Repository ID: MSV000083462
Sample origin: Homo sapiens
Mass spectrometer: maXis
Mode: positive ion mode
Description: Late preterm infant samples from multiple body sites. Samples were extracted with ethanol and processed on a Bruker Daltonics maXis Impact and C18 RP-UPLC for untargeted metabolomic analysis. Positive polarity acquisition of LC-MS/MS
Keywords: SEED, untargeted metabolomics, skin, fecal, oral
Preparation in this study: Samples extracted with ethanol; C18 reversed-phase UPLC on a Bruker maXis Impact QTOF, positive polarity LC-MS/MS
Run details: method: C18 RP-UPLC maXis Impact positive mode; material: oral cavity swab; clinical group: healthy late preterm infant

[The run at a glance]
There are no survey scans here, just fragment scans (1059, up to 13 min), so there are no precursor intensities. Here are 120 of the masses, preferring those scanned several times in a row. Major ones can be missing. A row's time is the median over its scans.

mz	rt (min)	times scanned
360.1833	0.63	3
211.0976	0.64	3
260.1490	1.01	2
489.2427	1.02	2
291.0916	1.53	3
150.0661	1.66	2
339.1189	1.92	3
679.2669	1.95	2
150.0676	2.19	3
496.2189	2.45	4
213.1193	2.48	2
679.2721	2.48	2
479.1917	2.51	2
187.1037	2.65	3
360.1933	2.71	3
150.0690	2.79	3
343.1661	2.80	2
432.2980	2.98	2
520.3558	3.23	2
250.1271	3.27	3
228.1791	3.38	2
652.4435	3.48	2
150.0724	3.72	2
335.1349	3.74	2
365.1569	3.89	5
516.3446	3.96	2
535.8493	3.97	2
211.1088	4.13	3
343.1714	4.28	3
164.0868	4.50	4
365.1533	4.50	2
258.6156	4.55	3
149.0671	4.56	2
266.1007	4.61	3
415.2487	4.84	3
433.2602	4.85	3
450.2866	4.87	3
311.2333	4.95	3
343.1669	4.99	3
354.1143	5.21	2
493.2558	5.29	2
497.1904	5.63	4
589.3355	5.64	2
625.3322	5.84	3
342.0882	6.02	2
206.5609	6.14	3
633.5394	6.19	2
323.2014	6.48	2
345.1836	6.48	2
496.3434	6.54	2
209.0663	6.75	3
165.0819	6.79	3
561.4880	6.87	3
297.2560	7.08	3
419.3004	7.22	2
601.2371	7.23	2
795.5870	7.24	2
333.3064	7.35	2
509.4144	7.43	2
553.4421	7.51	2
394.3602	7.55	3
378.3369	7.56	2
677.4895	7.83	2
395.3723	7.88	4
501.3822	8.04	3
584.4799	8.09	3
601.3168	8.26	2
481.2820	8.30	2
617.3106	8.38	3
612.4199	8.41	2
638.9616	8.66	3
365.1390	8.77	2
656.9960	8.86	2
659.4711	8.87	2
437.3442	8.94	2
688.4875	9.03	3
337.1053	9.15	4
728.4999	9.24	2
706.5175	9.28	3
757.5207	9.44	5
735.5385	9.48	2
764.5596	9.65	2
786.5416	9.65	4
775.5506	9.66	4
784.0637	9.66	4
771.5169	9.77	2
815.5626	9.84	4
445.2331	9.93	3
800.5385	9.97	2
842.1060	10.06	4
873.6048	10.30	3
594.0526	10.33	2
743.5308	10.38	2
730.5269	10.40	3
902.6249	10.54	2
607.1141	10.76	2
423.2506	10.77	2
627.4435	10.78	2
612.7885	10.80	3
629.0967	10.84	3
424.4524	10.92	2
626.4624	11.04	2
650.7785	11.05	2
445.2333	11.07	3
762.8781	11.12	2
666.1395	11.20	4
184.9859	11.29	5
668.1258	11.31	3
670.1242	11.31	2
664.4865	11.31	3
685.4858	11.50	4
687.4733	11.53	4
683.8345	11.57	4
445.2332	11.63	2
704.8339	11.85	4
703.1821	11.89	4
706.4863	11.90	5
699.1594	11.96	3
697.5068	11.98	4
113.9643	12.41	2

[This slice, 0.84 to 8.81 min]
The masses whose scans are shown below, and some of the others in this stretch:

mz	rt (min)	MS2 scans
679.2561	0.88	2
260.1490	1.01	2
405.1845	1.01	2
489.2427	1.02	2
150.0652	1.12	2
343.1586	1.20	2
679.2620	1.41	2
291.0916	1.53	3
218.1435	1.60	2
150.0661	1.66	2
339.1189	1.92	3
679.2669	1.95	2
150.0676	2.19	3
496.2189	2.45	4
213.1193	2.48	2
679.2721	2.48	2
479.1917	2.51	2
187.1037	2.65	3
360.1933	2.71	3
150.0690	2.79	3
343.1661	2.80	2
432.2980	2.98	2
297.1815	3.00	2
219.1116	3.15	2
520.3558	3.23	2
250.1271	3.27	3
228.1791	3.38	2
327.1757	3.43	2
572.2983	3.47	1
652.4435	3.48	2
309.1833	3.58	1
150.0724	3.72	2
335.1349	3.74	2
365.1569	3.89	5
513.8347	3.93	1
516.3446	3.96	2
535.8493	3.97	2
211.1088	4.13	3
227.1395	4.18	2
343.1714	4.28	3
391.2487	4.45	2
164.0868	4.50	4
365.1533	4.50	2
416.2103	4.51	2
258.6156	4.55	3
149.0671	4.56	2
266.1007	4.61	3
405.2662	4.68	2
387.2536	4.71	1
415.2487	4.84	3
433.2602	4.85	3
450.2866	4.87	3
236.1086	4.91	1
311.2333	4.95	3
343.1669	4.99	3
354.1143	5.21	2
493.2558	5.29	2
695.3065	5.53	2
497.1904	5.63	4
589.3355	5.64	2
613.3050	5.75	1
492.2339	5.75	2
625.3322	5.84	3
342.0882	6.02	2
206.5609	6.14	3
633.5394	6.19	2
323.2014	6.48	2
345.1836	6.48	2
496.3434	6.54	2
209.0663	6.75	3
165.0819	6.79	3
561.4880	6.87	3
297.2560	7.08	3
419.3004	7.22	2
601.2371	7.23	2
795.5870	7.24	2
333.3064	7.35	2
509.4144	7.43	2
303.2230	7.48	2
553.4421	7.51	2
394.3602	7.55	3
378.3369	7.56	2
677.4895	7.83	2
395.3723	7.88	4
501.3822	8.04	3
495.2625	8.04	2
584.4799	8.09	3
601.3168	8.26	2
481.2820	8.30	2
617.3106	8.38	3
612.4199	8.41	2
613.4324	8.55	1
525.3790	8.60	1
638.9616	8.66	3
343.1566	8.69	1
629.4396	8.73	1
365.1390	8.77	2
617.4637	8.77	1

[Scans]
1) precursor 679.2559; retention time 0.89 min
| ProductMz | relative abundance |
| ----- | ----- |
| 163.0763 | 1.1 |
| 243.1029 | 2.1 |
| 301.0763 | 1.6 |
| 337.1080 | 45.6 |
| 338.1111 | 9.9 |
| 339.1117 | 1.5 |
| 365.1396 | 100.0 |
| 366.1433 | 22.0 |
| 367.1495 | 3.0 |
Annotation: Ranked ion formulas (unconfirmed): C40H39O10+, score 0.17; C33H43O15+, score 0.15. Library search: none.

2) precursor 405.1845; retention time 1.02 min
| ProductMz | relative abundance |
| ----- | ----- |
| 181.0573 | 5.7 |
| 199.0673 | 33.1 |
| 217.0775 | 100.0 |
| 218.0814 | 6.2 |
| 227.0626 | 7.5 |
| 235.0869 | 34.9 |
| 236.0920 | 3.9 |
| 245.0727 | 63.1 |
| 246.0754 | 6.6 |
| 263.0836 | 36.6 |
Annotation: Ranked ion formulas (unconfirmed): C21H26FN2O5+, score 0.09. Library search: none.

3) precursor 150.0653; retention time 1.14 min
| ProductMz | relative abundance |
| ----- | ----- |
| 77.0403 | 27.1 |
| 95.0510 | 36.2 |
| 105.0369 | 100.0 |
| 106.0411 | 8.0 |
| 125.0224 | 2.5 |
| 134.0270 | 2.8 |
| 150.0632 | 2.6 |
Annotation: Best ion formula, uncertain: C7H8N3O+. This scan alone may not settle the call. Much of the strong signal is not assigned to this ion.

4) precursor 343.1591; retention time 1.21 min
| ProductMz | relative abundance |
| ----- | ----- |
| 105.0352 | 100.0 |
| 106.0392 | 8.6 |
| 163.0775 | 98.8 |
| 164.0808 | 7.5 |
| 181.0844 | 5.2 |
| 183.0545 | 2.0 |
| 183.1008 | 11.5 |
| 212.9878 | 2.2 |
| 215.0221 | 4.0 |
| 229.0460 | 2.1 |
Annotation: Tentatively Di(propylene glycol) dibenzoate, CC(COCC(C)OC(=O)c1ccccc1)OC(=O)c1ccccc1 (C20H22O5, [M+H]+). Likely class: Benzene and substituted derivatives.
Ranked candidates for C20H22O5 [M+H]+: Di(propylene glycol) dibenzoate, CC(COCC(C)OC(=O)c1ccccc1)OC(=O)c1ccccc1 0.60; 2-(2-benzoyloxypropoxy)propyl benzoate, CC(COC(=O)c1ccccc1)OCC(C)OC(=O)c1ccccc1 0.11; 3-(3-benzoyloxypropoxy)propyl benzoate, O=C(OCCCOCCCOC(=O)c1ccccc1)c1ccccc1 0.10; 2-(1-benzoyloxypropan-2-yloxy)propyl benzoate, CC(COC(=O)c1ccccc1)OC(C)COC(=O)c1ccccc1 0.09; other 0.10
Peak formulas, by exact mass: 105.0352 C7H5O+; 163.0775 C10H11O2+; 183.1008 C10H15O3+

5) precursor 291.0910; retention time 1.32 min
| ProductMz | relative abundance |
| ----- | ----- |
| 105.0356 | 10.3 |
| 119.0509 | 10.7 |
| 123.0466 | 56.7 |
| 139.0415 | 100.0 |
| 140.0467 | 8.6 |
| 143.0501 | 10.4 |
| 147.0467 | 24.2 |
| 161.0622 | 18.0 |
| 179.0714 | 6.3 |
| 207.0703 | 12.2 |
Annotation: Likely epicatechin, Oc1cc(O)c2c(c1)OC(c1ccc(O)c(O)c1)C(O)C2 (C15H14O6, [M+H]+). Likely class: Flavonoids.
Ranked candidates for C15H14O6 [M+H]+: epicatechin, Oc1cc(O)c2c(c1)OC(c1ccc(O)c(O)c1)C(O)C2 0.82; other 0.18
Peak formulas, by exact mass: 105.0356 C7H5O+; 119.0509 C8H7O+; 139.0415 C7H7O3+; 143.0501 C10H7O+; 161.0622 C10H9O2+; 179.0714 C10H11O3+

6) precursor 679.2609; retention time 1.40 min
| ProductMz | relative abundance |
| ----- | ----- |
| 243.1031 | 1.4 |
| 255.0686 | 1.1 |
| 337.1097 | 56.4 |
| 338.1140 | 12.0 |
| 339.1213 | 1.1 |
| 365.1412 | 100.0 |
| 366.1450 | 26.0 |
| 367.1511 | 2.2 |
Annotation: Ranked ion formulas (unconfirmed): C33H43O15+, score 0.45. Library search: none.

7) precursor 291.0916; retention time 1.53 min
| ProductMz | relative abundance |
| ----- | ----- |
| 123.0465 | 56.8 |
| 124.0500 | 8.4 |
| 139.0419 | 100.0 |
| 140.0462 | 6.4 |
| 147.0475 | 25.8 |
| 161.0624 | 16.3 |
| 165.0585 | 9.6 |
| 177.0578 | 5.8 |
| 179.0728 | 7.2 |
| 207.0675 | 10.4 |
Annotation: Ranked ion formulas (unconfirmed): C13H15N4O2S+, score 0.32. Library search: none.

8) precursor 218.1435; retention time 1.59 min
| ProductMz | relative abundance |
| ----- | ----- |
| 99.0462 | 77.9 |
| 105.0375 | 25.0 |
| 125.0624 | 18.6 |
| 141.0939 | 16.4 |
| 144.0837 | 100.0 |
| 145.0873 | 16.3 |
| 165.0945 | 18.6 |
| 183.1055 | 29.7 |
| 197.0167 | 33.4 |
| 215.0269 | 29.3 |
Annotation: Neutral losses: H2O + NH3 to 183.1055. No confident formula. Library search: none.

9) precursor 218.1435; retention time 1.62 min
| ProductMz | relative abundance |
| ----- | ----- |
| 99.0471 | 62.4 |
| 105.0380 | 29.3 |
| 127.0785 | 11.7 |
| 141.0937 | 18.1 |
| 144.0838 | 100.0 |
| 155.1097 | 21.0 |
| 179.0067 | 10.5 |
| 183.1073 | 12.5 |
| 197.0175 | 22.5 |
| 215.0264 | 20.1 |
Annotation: Neutral losses: H2O + NH3 to 183.1073. No confident formula. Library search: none.

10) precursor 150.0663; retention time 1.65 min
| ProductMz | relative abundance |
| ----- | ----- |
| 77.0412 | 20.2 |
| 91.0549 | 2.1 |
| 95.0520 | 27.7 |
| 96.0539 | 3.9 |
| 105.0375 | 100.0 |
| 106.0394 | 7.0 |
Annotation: Ion C7H8N3O+, likely [M+H]+ of C7H7N3O; structure open. Much of the strong signal is not assigned to this ion.

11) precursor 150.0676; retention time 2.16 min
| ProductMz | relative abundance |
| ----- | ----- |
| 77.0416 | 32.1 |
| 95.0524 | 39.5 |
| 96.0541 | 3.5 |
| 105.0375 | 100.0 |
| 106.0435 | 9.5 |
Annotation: Best ion formula, uncertain: C7H8N3O+. This scan alone may not settle the call. Much of the strong signal is not assigned to this ion.

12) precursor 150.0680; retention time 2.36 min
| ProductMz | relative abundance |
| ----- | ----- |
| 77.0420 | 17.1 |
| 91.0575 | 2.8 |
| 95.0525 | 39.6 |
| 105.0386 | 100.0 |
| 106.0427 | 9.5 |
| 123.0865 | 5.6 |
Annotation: Ion C7H8N3O+, likely [M+H]+ of C7H7N3O; structure open. Much of the strong signal is not assigned to this ion.

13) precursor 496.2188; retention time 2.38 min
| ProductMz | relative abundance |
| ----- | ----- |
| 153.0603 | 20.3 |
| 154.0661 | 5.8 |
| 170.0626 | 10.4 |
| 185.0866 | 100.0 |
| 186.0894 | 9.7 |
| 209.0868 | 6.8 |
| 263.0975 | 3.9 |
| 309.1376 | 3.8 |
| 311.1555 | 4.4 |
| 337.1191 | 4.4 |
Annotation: Ranked ion formulas (unconfirmed): C21H38NO10S+, score 0.09. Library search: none.

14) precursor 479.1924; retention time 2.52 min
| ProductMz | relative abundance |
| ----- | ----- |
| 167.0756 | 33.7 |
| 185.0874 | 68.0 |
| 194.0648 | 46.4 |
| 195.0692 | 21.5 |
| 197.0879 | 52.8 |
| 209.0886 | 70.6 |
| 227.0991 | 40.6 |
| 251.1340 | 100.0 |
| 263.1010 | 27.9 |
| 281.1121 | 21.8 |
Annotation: Ranked ion formulas (unconfirmed): C25H27N4O6+, score 0.10. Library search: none.

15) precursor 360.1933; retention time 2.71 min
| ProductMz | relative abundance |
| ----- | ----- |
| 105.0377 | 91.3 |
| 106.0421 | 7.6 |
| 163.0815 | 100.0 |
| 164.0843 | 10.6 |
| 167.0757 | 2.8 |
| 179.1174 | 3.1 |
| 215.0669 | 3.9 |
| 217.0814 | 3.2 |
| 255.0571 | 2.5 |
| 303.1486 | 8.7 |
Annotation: Ion formula C19H26N3O4+; adduct and structure open. This scan alone may not settle the call. Much of the strong signal is not assigned to this ion.

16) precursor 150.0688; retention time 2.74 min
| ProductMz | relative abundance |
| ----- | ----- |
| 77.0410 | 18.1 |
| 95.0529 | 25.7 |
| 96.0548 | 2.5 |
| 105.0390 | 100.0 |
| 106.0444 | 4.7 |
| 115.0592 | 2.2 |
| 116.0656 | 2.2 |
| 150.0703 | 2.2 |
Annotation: Ranked ion formulas (unconfirmed): C4H12N3OS+, score 0.14. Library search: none.

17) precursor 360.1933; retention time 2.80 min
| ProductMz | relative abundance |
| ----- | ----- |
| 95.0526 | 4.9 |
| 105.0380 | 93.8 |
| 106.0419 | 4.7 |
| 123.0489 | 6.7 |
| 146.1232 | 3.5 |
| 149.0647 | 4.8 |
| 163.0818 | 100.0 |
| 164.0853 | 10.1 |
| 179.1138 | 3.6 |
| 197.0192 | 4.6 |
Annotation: Best ion formula, uncertain: C16H30N3O4S+. This scan alone may not settle the call.

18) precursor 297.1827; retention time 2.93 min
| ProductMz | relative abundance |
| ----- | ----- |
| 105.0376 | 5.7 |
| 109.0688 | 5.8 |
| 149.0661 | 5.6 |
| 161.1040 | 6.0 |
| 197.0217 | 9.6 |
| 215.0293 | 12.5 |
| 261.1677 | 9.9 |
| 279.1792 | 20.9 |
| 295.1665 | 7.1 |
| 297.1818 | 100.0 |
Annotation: Best ion formula, uncertain: C15H25N2O4+. This scan alone may not settle the call.

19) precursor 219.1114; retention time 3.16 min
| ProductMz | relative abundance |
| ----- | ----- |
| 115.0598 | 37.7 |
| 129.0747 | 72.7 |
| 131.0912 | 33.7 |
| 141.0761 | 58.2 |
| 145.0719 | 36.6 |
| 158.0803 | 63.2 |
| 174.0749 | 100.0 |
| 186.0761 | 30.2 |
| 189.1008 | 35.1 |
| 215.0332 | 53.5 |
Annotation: Neutral losses: CH2O to 189.1008. No confident formula. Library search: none.

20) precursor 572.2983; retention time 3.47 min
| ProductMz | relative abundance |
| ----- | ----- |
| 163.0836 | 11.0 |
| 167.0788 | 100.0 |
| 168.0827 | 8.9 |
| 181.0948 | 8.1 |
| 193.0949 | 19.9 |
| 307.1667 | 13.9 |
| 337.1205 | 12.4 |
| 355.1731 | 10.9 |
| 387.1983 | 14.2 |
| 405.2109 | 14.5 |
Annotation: Ranked ion formulas (unconfirmed): C28H47NO9P+, score 0.16. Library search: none.

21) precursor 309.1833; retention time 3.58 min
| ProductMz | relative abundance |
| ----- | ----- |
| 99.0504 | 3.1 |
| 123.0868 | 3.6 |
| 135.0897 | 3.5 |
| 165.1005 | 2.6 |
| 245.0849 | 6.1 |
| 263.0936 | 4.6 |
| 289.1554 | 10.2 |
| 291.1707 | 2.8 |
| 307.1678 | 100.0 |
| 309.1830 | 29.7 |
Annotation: Ranked ion formulas (unconfirmed): C16H25N2O4+, score 0.11. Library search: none.

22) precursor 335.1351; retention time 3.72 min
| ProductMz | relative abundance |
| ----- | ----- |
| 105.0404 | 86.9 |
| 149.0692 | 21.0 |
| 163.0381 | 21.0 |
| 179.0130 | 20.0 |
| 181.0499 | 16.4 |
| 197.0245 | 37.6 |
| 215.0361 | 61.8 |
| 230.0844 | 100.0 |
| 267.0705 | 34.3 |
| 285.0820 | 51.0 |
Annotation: Ranked ion formulas (unconfirmed): C15H19N4O5+, score 0.22. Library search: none.

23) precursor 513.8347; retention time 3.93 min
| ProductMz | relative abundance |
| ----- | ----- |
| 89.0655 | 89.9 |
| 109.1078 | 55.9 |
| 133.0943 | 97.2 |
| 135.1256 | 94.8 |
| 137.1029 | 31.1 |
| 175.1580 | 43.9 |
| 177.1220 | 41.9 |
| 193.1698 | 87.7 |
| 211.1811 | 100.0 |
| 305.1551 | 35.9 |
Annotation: No confident formula. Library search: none.

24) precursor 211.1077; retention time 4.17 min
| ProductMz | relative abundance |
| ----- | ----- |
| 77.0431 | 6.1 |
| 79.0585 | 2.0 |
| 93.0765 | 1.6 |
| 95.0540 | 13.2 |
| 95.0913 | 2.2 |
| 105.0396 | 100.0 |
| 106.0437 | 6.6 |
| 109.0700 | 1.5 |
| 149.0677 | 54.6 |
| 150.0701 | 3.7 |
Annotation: Best ion formula, uncertain: C10H15N2O3+. This spectrum alone may not be enough to confirm it. Much of the strong signal is not assigned to this ion.

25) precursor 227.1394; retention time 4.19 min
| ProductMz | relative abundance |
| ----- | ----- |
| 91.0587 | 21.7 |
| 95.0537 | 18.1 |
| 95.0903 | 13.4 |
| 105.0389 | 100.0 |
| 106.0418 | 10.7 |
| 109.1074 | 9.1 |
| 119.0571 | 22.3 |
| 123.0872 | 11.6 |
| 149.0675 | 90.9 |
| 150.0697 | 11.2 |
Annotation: Best ion formula, uncertain: C11H19N2O3+. This spectrum alone may not be enough to confirm it. Much of the strong signal is not assigned to this ion.

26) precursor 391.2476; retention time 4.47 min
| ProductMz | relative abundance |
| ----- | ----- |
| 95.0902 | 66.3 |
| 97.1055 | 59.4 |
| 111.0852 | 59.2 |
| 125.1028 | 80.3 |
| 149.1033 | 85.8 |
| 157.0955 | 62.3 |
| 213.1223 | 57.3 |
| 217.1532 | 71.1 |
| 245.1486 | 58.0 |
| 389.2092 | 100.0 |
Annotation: Best ion formula, uncertain: C21H36NaO5+. Another ion of the same compound would help confirm this. Much of the strong signal is not assigned to this ion.

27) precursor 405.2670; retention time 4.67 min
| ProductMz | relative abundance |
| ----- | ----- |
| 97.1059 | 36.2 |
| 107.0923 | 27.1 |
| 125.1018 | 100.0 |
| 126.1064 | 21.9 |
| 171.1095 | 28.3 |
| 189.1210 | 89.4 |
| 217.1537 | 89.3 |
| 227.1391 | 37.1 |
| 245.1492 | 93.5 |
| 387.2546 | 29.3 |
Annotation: Best ion formula, uncertain: C24H37O5+. This scan alone may not settle the call. Much of the strong signal is not assigned to this ion.

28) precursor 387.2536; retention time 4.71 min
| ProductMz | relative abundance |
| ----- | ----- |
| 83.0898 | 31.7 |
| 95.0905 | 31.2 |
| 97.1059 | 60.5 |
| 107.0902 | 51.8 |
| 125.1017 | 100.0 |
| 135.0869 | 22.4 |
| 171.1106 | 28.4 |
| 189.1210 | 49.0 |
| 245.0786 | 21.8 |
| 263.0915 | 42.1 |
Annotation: Best ion formula, uncertain: C24H35O4+. This scan alone may not settle the call. Much of the strong signal is not assigned to this ion.

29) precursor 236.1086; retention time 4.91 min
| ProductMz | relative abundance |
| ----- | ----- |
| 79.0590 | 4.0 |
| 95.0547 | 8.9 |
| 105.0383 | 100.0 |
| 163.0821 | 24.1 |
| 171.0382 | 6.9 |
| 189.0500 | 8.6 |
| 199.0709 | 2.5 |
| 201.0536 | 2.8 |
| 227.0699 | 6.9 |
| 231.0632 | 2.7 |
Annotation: Ranked ion formulas (unconfirmed): C13H18NOS+, score 0.10. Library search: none.

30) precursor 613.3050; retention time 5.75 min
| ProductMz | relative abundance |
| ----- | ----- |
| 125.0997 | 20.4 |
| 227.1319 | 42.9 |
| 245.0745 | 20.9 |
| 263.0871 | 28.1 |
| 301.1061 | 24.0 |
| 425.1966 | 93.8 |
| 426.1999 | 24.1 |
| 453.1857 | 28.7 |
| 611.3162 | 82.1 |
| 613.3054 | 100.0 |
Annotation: No confident formula. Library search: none.

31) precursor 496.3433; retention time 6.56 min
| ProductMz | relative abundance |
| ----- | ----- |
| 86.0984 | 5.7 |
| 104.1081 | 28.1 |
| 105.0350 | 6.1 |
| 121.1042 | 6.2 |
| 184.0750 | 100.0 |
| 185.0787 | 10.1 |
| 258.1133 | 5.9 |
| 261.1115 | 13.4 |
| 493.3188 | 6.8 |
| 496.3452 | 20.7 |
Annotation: LPC 16:0, C24H50NO7P, [M+H]+; lysophosphatidylcholine by its class-specific fragments.
Peak formulas, by exact mass: 86.0984 C5H12N+; 104.1081 C5H14NO+; 105.0350 C7H5O+; 496.3452 C24H51NO7P+ (precursor)

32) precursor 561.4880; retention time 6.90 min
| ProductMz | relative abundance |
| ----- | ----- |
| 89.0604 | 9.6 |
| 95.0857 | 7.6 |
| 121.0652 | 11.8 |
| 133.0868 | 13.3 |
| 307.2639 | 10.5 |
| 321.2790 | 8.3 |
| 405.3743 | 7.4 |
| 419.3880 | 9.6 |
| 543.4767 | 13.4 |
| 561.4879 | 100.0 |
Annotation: Ion formula C36H65O4+; adduct and structure open.
Peak formulas, by exact mass: 95.0857 C7H11+; 121.0652 C8H9O+; 307.2639 C20H35O2+; 321.2790 C21H37O2+; 405.3743 C27H49O2+; 419.3880 C28H51O2+; 543.4767 C36H63O3+ loss of H2O; 561.4879 C36H65O4+ (precursor)

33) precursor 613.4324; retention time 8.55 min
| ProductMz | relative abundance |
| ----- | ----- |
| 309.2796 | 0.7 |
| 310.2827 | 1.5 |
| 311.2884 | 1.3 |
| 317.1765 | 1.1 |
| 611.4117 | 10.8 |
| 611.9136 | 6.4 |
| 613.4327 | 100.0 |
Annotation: Ion formula C32H62NaO9+; adduct and structure open. Another ion of the same compound would help confirm this.

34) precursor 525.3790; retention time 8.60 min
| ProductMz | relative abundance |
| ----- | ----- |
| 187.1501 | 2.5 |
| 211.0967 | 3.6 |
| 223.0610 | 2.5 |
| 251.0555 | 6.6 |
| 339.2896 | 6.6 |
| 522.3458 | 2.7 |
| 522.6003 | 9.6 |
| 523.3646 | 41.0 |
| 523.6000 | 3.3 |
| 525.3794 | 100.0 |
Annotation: Ion C28H54NaO7+, likely [M+Na]+ of C28H54O7; structure open.

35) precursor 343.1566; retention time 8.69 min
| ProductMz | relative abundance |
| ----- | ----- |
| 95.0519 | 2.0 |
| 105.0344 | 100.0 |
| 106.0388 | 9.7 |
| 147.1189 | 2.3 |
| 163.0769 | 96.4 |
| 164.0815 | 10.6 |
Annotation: Tentatively Di(propylene glycol) dibenzoate, CC(COCC(C)OC(=O)c1ccccc1)OC(=O)c1ccccc1 (C20H22O5, [M+H]+). Likely class: Benzene and substituted derivatives.
Ranked candidates for C20H22O5 [M+H]+: Di(propylene glycol) dibenzoate, CC(COCC(C)OC(=O)c1ccccc1)OC(=O)c1ccccc1 0.61; 2-(2-benzoyloxypropoxy)propyl benzoate, CC(COC(=O)c1ccccc1)OCC(C)OC(=O)c1ccccc1 0.11; 3-(3-benzoyloxypropoxy)propyl benzoate, O=C(OCCCOCCCOC(=O)c1ccccc1)c1ccccc1 0.10; 2-(1-benzoyloxypropan-2-yloxy)propyl benzoate, CC(COC(=O)c1ccccc1)OC(C)COC(=O)c1ccccc1 0.09; other 0.09
Peak formulas, by exact mass: 105.0344 C7H5O+; 163.0769 C10H11O2+

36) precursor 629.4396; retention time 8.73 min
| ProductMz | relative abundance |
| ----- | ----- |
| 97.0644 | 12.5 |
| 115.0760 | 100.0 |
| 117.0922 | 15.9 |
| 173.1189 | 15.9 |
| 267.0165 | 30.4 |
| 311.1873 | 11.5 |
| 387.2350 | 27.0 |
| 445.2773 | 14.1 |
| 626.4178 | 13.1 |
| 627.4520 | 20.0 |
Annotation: Best ion formula, uncertain: C36H62NaO7+. This scan alone may not settle the call.
Peak formulas, by exact mass: 115.0760 C6H11O2+; 117.0922 C6H13O2+; 173.1189 C9H17O3+

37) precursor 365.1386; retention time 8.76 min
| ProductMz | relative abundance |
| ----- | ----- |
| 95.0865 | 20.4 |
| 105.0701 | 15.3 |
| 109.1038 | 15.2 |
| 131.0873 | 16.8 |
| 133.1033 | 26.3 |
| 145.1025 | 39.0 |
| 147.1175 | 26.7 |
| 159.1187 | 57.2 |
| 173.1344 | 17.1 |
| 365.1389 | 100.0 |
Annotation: Appears at about the same time as scan 35, and the two masses fit one molecule, C20H22O5, as [M+H]+ there and [M+Na]+ here. [M+Na]+ of C20H22O5; a weak lead is Di(propylene glycol) dibenzoate, CC(COCC(C)OC(=O)c1ccccc1)OC(=O)c1ccccc1 or something close to it. Another ion of the same compound would help confirm this.
Peak formulas, by exact mass: 95.0865 C7H11+; 105.0701 C8H9+; 131.0873 C10H11+; 133.1033 C10H13+; 145.1025 C11H13+; 147.1175 C11H15+; 159.1187 C12H15+; 173.1344 C13H17+; 365.1389 C20H22NaO5+ (precursor)

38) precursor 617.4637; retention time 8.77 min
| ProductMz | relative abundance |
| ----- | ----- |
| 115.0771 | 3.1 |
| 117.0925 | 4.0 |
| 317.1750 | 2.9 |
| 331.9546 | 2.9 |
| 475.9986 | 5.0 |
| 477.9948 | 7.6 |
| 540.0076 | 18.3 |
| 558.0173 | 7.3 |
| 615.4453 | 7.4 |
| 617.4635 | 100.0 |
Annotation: No confident formula. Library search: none.

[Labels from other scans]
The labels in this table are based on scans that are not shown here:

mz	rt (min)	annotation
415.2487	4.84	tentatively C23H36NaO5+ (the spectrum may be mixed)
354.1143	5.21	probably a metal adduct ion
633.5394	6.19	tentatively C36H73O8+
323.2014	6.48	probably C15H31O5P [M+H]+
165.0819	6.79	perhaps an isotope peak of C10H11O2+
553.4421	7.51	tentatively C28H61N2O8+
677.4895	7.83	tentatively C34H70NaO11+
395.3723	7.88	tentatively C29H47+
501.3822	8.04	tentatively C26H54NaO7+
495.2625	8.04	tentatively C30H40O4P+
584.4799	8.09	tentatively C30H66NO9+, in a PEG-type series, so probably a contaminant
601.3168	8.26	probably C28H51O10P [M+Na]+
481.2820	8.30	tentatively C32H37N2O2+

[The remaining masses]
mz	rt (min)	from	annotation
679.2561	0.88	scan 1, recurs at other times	unassigned (perhaps background, or a peak's tail)
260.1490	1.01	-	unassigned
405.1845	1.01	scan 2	unassigned
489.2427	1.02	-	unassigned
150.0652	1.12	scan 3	tentatively C7H8N3O+ (the spectrum may be mixed)
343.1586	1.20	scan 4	tentatively Di(propylene glycol) dibenzoate, C20H22O5 [M+H]+, usually a lab contaminant
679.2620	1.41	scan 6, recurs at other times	unassigned (perhaps background, or a peak's tail)
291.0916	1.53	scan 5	likely epicatechin, C15H14O6 [M+H]+
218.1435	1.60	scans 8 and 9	unassigned
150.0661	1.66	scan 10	probably C7H7N3O [M+H]+ (the spectrum may be mixed)
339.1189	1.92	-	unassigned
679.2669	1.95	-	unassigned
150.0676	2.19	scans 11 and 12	probably C7H7N3O [M+H]+ (the spectrum may be mixed)
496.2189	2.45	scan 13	unassigned
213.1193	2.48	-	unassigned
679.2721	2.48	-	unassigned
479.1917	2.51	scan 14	unassigned
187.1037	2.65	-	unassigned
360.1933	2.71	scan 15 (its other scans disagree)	probably C19H26N3O4+ (the spectrum may be mixed)
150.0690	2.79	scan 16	unassigned
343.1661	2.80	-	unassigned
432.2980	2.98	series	likely a PEG-type polymer or detergent, in a series with steps of C2H4O
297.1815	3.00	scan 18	tentatively C15H25N2O4+
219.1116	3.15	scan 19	unassigned
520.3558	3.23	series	likely a PEG-type polymer or detergent, in a series with steps of C2H4O
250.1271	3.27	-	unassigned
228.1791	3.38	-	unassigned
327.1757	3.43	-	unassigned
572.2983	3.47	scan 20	unassigned
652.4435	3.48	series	likely a PEG-type polymer or detergent, in a series with steps of C2H4O
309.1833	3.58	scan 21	unassigned
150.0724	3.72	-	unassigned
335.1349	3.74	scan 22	unassigned
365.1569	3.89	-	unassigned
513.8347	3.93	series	likely a PEG-type polymer or detergent, in a series with steps of C2H4O
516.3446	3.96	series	likely a PEG-type polymer or detergent, in a series with steps of C2H4O
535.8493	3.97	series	likely a PEG-type polymer or detergent, in a series with steps of C2H4O
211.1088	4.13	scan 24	tentatively C10H15N2O3+ (the spectrum may be mixed)
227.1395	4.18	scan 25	tentatively C11H19N2O3+ (the spectrum may be mixed)
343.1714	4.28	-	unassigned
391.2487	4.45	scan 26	tentatively C21H36NaO5+ (the spectrum may be mixed)
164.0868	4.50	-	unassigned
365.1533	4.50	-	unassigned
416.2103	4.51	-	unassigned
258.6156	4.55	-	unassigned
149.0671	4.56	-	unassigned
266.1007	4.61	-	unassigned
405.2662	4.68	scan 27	tentatively C24H37O5+ (the spectrum may be mixed)
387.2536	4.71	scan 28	tentatively C24H35O4+ (the spectrum may be mixed)
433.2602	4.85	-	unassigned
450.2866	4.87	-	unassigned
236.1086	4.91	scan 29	unassigned
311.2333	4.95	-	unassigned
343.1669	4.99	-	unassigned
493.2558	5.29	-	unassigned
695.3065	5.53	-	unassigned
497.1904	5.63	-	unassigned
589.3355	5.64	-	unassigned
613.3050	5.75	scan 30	unassigned
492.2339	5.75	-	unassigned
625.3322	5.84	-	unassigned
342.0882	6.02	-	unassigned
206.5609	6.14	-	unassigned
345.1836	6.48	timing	probably [M+Na]+ of the molecule that gives 323.2014 (C15H31O5P)
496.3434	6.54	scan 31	LPC 16:0, C24H50NO7P [M+H]+
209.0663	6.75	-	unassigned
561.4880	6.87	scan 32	C36H65O4+
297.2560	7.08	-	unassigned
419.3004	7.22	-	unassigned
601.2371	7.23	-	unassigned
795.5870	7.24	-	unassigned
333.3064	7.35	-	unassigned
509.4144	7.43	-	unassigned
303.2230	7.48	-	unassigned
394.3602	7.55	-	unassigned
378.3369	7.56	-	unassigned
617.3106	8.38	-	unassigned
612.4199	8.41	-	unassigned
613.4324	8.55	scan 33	probably C32H62NaO9+
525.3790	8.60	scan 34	probably C28H54O7 [M+Na]+
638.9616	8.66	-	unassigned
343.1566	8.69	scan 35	tentatively Di(propylene glycol) dibenzoate, C20H22O5 [M+H]+, usually a lab contaminant
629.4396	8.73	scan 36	tentatively C36H62NaO7+
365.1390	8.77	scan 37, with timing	probably [M+Na]+ of the molecule that gives 343.1566 (tentatively Di(propylene glycol) dibenzoate), usually a lab contaminant
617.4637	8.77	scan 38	unassigned

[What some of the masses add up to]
- At 6.48 min, 2 masses probably come from one molecule, C15H31O5P: 323.2014 [M+H]+ and 345.1836 [M+Na]+.
- At 8.69 min, 2 masses probably come from one molecule, tentatively Di(propylene glycol) dibenzoate (C20H22O5), usually a lab contaminant: 343.1566 [M+H]+ and 365.1390 [M+Na]+.